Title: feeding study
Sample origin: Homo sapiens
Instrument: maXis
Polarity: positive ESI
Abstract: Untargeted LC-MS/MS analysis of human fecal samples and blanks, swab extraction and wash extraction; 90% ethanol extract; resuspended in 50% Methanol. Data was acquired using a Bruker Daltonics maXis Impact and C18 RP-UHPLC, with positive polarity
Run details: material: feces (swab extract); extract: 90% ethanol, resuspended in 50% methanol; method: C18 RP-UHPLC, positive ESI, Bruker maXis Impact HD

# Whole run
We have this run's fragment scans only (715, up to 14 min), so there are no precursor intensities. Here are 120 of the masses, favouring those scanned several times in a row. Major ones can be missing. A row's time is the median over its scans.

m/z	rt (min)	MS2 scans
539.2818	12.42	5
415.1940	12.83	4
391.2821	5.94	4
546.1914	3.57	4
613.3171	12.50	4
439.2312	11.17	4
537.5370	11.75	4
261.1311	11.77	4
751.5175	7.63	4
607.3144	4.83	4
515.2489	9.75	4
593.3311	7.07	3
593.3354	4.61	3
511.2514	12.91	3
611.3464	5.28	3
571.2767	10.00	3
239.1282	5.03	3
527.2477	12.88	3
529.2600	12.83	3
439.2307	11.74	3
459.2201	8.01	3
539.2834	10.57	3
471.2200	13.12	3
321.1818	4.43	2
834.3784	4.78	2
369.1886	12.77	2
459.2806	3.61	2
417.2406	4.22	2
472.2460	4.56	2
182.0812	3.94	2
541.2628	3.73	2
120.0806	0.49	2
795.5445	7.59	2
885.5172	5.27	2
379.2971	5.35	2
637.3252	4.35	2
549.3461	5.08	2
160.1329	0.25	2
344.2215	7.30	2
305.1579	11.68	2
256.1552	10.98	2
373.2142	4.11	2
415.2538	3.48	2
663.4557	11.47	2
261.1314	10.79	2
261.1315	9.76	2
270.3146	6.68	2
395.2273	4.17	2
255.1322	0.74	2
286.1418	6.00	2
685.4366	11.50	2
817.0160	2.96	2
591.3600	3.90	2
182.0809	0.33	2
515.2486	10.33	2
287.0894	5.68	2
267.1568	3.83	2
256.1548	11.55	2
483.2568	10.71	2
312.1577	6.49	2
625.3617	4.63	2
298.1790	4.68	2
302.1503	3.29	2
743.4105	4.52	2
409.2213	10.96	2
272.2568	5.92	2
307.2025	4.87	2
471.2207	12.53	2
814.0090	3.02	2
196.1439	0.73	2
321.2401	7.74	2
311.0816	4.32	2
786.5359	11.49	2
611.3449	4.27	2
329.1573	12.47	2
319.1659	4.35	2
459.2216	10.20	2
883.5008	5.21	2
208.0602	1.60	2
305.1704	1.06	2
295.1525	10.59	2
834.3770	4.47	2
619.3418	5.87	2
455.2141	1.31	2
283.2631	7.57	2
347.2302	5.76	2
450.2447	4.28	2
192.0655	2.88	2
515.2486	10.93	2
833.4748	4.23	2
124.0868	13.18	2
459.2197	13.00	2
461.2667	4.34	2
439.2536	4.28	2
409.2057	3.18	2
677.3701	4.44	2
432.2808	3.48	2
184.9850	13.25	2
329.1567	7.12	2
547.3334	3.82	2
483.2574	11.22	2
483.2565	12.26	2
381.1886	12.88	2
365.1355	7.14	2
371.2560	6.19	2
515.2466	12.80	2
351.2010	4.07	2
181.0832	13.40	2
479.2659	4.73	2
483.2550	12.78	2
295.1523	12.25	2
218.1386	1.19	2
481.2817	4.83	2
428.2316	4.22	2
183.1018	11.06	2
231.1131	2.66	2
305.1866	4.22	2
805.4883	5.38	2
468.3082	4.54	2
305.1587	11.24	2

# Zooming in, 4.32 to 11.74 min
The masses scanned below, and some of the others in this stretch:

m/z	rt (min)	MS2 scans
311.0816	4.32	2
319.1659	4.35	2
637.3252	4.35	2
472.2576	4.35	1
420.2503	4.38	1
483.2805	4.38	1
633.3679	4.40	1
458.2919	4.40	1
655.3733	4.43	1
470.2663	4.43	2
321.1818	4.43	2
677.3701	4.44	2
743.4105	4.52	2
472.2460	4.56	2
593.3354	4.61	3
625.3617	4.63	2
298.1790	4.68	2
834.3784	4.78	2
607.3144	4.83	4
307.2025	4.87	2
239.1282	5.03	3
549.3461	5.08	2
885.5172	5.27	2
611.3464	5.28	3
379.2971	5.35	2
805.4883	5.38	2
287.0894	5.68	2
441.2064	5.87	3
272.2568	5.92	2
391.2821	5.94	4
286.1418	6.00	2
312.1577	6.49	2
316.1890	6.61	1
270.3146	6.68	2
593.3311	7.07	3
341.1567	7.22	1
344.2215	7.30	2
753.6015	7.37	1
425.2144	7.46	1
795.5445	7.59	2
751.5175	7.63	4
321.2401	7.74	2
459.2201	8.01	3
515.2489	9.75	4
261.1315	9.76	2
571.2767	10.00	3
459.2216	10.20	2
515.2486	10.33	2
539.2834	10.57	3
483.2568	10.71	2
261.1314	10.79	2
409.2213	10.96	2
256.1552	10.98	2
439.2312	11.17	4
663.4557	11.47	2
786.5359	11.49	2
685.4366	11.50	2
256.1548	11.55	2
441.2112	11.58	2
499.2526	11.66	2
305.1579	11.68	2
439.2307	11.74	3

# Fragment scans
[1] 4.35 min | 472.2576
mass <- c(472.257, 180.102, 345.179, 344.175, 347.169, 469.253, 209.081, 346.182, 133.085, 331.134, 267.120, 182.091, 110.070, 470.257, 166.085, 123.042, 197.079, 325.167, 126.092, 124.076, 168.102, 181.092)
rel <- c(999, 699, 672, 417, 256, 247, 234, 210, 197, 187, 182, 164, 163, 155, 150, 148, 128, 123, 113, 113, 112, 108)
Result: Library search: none. No confident formula.

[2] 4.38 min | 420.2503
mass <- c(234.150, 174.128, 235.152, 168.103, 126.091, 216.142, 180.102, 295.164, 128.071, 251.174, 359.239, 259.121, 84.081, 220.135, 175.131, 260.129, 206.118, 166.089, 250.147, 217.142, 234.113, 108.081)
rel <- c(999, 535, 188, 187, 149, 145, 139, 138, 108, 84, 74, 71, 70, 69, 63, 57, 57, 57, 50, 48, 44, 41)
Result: Ion formula probably C22H34N3O5+. Confidence 0.76.
Peaks: 84.081 C5H10N+; 108.081 C7H10N+; 126.091 C7H12NO+; 128.071 C6H10NO2+; 168.103 C9H14NO2+; 174.128 C12H16N+; 180.102 C10H14NO2+; 206.118 C12H16NO2+; 217.142 C11H21O4+; 220.135 C13H18NO2+; 234.113 C13H16NO3+; 234.150 C14H20NO2+; 251.174 C14H23N2O2+; 260.129 C15H18NO3+; 295.164 C15H23N2O4+

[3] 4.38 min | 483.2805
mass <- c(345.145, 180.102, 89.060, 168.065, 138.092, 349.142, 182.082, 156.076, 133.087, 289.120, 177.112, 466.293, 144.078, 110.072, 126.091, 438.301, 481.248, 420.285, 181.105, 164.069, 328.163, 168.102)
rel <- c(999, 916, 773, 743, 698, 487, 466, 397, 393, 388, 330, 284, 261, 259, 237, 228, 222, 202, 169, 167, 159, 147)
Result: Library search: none. No confident formula. Fragments with one fitting formula: 89.060 C4H9O2+.

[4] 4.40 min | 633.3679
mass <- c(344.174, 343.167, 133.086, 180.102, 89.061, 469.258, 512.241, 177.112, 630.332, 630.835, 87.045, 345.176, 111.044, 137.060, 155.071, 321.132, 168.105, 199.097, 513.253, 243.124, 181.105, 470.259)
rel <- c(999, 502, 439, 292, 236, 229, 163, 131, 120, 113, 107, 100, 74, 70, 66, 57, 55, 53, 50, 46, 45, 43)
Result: Ion formula probably C28H57O15+. Confidence 0.53.
Peaks: 87.045 C4H7O2+; 89.061 C4H9O2+; 111.044 C6H7O2+; 133.086 C6H13O3+; 155.071 C8H11O3+; 177.112 C8H17O4+; 199.097 C10H15O4+; 243.124 C12H19O5+; 321.132 C17H21O6+; 343.167 C24H23O2+
Candidates for C28H56O15 [M+H]+, with the chance of each: COC(=O)CCOCCOCCOCCOCCOCCOCCOCCOCCOCCOCCOCCOCCO (21%); none of these (79%)

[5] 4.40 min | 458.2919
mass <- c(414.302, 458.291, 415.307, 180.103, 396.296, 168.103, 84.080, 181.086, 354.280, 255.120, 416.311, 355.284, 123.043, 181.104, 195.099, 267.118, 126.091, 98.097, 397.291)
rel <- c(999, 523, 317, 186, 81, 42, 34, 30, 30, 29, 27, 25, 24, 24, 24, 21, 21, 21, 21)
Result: Ion formula probably C27H40NO5+. Confidence 0.53.
Peaks: 168.103 C9H14NO2+; 180.103 C10H14NO2+; 414.302 C26H40NO3+ (loss of CO2); 458.291 C27H40NO5+ (precursor)

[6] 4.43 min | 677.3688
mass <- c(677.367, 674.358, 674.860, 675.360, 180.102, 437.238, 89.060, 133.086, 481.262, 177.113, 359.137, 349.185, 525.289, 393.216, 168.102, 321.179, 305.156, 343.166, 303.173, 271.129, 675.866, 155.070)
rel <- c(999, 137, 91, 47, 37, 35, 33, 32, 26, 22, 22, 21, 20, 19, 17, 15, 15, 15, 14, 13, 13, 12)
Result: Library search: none. No confident formula. Fragments with one fitting formula: 89.060 C4H9O2+.

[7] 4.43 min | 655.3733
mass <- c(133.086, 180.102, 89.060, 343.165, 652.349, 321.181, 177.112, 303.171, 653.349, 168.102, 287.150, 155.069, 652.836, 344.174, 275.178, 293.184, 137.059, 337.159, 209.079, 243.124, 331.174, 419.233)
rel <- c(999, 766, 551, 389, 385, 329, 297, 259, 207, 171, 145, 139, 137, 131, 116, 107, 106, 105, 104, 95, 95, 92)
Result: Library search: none. No confident formula. Fragments with one fitting formula: 89.060 C4H9O2+.

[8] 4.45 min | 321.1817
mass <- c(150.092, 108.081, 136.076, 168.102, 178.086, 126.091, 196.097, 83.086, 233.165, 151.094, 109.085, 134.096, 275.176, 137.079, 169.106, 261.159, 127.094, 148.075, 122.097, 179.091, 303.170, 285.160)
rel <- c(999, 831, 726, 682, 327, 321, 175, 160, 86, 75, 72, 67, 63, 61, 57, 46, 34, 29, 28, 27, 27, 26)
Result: C17H25N2O4+; most likely C17H24N2O4 as [M+H]+. No structure assigned. This scan alone may not settle the call. Confidence 0.84.
Peaks: 83.086 C6H11+; 108.081 C7H10N+; 126.091 C7H12NO+; 134.096 C9H12N+; 136.076 C8H10NO+; 150.092 C9H12NO+; 168.102 C9H14NO2+; 178.086 C10H12NO2+; 196.097 C10H14NO3+; 233.165 C14H21N2O+ (loss of C3H4O3); 261.159 C15H21N2O2+ (loss of C2H4O2); 275.176 C16H23N2O2+ (loss of CH2O2)

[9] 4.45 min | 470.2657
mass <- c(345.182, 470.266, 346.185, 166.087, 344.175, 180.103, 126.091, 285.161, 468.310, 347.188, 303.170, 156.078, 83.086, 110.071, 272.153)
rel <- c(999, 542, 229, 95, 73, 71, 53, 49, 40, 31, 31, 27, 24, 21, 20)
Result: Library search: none. Ranked ion formulas (unconfirmed): C26H36N3O5+, score 0.10.

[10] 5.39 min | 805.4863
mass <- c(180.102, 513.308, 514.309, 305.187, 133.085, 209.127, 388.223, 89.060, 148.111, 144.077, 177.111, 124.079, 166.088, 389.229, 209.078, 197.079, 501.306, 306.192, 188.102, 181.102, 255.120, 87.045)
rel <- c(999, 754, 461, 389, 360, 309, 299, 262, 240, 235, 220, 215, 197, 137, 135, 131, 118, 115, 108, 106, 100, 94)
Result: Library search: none. No confident formula. Fragments with one fitting formula: 89.060 C4H9O2+, 87.045 C4H7O2+.

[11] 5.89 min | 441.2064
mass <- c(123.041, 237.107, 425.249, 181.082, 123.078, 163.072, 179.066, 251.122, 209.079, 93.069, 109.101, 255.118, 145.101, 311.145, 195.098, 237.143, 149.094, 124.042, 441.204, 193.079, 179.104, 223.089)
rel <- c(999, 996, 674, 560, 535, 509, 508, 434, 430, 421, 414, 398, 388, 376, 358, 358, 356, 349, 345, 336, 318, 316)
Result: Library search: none. No confident formula. Fragments with one fitting formula: 109.101 C8H13+.

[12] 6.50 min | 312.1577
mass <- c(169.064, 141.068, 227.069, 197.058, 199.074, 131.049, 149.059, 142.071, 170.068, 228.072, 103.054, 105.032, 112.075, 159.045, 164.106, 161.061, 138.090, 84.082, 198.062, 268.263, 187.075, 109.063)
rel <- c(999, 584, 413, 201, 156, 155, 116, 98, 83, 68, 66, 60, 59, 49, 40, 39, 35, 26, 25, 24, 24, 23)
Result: The ion is C19H22NO3+. This scan alone may not settle the call. Confidence 0.97.
Peaks: 103.054 C8H7+; 105.032 C7H5O+; 112.075 C6H10NO+; 131.049 C9H7O+; 141.068 C11H9+; 149.059 C9H9O2+; 159.045 C10H7O2+; 164.106 C10H14NO+; 169.064 C12H9O+; 197.058 C13H9O2+; 199.074 C13H11O2+; 227.069 C14H11O3+ (loss of C5H11N)

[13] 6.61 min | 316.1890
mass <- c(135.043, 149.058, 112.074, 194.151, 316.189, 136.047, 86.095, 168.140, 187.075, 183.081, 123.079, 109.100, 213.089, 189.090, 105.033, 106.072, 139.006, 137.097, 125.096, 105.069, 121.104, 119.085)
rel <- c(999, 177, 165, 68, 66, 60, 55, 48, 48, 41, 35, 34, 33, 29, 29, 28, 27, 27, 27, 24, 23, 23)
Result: Likely piperettine, O=C(CCCCC=Cc1ccc2c(c1)OCO2)N1CCCCC1 or a close isomer (C19H25NO3, [M+H]+). Confidence 0.88.
Peaks: 86.095 C5H12N+; 112.074 C6H10NO+; 135.043 C8H7O2+; 168.140 C10H18NO+; 183.081 C13H11O+; 187.075 C12H11O2+; 316.189 C19H26NO3+ (precursor)
Candidates for C19H25NO3 [M+H]+, with the chance of each: piperettine, O=C(CCCCC=Cc1ccc2c(c1)OCO2)N1CCCCC1 (44%); none of these (56%)

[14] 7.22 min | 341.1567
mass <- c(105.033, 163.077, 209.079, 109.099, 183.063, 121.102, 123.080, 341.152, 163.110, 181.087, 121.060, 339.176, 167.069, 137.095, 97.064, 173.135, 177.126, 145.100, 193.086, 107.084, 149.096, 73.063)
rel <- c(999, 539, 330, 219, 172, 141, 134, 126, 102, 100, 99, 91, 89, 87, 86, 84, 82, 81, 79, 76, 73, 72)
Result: Ion formula probably C15H26NaO7+. The call may need more than this one scan. Confidence 0.69.
Peaks: 97.064 C6H9O+; 105.033 C7H5O+; 121.102 C9H13+; 145.100 C11H13+; 149.096 C10H13O+; 163.077 C10H11O2+; 181.087 C10H13O3+; 183.063 C7H12NaO4+

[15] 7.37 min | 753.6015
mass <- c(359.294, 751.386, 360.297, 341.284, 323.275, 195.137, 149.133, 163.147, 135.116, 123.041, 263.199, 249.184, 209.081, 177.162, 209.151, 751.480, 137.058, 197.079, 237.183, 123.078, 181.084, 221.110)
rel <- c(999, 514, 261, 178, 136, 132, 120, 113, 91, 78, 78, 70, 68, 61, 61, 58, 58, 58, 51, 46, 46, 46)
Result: The ion is C48H81O6+. This scan alone may not settle the call. Confidence 0.98.
Peaks: 135.116 C10H15+; 149.133 C11H17+; 163.147 C12H19+; 177.162 C13H21+; 195.137 C12H19O2+; 197.079 C10H13O4+; 209.151 C13H21O2+; 237.183 C15H25O2+; 249.184 C16H25O2+; 263.199 C17H27O2+; 323.275 C24H35+; 341.284 C24H37O+; 359.294 C24H39O2+

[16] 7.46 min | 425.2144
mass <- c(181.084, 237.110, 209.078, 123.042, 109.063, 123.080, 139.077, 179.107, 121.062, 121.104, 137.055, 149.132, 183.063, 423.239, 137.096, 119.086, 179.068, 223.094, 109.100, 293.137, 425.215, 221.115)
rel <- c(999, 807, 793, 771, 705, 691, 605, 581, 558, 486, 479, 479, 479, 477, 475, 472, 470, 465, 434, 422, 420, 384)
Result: C20H34NaO8+; most likely C20H34O8 as [M+Na]+. No structure assigned. Confidence 0.82.
Peaks: 119.086 C9H11+; 121.062 C6H10NaO+; 137.096 C9H13O+; 149.132 C11H17+; 179.107 C11H15O2+; 183.063 C7H12NaO4+; 221.115 C11H18NaO3+; 293.137 C14H22NaO5+; 425.215 C20H34NaO8+ (precursor)

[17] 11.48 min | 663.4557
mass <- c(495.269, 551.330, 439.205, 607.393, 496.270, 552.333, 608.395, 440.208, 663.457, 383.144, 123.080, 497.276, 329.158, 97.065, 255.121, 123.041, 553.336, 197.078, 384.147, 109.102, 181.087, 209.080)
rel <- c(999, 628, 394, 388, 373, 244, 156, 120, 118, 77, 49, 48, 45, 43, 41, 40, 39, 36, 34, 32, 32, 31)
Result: Tris(2,4-di-tert-butylphenyl)phosphate, C42H63O4P, [M+H]+, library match (level 2). SMILES CC(C)(C)c1ccc(OP(=O)(Oc2ccc(C(C)(C)C)cc2C(C)(C)C)Oc2ccc(C(C)(C)C)cc2C(C)(C)C)c(C(C)(C)C)c1 Isomers are not excluded.
Peaks: 383.144 C22H24O4P+; 439.205 C26H32O4P+; 495.269 C30H40O4P+; 551.330 C34H48O4P+; 607.393 C38H56O4P+ (loss of C4H8); 663.457 C42H64O4P+ (precursor)

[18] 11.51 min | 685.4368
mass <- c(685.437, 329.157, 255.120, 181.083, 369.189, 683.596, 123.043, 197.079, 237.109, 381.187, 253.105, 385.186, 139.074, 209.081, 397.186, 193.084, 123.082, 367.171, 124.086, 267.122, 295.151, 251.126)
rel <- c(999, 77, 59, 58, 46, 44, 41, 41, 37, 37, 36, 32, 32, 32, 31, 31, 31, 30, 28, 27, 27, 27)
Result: Elutes with scan 17, and together they fit one molecule, C42H63O4P, as [M+H]+ there and [M+Na]+ here. Without that clue: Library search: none. No confident formula.

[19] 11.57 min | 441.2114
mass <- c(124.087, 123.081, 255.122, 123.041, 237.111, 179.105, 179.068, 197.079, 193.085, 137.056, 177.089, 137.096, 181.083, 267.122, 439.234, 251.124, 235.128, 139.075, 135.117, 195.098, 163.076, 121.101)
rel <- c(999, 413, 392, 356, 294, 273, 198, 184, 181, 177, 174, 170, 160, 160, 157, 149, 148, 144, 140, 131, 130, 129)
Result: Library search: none. No confident formula. Fragments with one fitting formula: 135.117 C10H15+.

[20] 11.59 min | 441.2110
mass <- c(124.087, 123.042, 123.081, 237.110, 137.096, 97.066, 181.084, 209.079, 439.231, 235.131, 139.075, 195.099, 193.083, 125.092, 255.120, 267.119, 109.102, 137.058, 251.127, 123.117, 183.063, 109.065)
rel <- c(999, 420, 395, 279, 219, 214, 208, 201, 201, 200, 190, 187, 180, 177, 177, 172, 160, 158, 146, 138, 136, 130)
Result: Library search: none. No confident formula. Fragments with one fitting formula: 123.117 C9H15+, 109.102 C8H13+, 97.066 C6H9O+.

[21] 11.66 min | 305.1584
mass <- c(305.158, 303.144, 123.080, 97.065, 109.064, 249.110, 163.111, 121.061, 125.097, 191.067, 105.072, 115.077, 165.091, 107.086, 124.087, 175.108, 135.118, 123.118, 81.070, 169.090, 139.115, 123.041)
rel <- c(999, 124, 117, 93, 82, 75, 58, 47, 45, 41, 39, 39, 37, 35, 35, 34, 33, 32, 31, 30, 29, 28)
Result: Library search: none. No confident formula. Neutral losses: C6H12O6 to 125.097. Fragments with one fitting formula: 135.118 C10H15+, 125.097 C8H13O+, 107.086 C8H11+.

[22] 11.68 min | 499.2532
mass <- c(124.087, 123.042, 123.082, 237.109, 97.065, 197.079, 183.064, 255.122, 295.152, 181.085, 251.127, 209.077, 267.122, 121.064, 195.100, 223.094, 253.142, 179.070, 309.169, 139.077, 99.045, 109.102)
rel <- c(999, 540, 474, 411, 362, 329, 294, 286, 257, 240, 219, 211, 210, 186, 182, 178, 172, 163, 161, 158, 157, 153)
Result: Ion formula probably C23H40NaO10+. Confidence 0.56.
Peaks: 97.065 C6H9O+; 99.045 C5H7O2+; 109.102 C8H13+; 179.070 C10H11O3+; 237.109 C11H18NaO4+

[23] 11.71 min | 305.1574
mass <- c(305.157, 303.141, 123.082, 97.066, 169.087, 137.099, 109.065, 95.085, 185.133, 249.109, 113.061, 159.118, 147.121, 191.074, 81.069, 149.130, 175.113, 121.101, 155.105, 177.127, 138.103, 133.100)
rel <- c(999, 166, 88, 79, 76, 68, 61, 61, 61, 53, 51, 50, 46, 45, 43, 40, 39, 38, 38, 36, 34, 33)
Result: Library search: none. No confident formula. Fragments with one fitting formula: 121.101 C9H13+, 113.061 C6H9O2+.

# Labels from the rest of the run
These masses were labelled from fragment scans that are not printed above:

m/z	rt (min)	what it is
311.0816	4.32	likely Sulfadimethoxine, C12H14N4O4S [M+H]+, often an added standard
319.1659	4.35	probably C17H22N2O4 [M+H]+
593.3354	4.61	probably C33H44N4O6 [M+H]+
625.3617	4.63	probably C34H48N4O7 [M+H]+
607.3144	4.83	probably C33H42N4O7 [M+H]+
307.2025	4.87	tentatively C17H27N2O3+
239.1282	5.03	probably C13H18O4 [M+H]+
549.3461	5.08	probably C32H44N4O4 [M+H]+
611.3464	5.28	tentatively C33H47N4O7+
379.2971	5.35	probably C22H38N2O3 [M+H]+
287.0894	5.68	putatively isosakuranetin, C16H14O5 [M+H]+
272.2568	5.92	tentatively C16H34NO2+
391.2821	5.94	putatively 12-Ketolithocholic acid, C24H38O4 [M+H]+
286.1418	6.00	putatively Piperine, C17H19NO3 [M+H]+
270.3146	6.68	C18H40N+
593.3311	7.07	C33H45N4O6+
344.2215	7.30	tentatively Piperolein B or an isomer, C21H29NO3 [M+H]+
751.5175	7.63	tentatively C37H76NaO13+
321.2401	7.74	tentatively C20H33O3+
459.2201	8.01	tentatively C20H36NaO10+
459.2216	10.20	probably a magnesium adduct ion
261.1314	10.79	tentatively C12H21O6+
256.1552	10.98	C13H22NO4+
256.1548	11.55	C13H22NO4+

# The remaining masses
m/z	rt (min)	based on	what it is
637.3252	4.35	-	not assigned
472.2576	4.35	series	probably an ethoxylated polymer, one of a series 44.026 Da apart in neutral mass
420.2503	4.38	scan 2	tentatively C22H34N3O5+
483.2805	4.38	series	probably an ethoxylated polymer, one of a series 44.026 Da apart in neutral mass
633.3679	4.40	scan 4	tentatively C28H57O15+
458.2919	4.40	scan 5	tentatively C27H40NO5+
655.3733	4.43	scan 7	not assigned
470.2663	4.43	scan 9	not assigned
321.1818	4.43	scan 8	probably C17H24N2O4 [M+H]+
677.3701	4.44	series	probably an ethoxylated polymer, one of a series 44.026 Da apart in neutral mass
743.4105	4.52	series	probably an ethoxylated polymer, one of a series 44.026 Da apart in neutral mass
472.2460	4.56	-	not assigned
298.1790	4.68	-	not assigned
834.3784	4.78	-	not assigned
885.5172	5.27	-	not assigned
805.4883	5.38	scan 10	not assigned
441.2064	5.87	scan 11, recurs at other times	not assigned (perhaps background, or a peak's tail)
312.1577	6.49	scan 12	probably C19H22NO3+
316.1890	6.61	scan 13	likely piperettine or an isomer, C19H25NO3 [M+H]+
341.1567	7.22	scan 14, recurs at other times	tentatively C15H26NaO7+ (perhaps background, or a peak's tail)
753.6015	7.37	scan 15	probably C48H81O6+
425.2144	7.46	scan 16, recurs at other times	probably C20H34O8 [M+Na]+ (perhaps background, or a peak's tail)
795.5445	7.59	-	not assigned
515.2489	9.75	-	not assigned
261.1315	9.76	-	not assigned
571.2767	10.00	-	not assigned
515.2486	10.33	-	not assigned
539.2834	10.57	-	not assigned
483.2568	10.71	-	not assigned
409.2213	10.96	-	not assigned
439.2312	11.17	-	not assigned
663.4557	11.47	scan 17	putatively Tris(2,4-di-tert-butylphenyl)phosphate, C42H63O4P [M+H]+, usually a lab contaminant
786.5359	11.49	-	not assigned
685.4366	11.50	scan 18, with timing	probably [M+Na]+ of the molecule that gives 663.4557 (putatively Tris(2,4-di-tert-butylphenyl)phosphate), usually a lab contaminant
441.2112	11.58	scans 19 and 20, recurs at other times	not assigned (perhaps background, or a peak's tail)
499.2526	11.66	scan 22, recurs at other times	tentatively C23H40NaO10+ (perhaps background, or a peak's tail)
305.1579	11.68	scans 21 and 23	not assigned
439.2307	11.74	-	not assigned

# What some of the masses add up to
- At 11.47 min, 2 masses probably come from one molecule, putatively Tris(2,4-di-tert-butylphenyl)phosphate (C42H63O4P), usually a lab contaminant: 663.4557 [M+H]+ and 685.4366 [M+Na]+.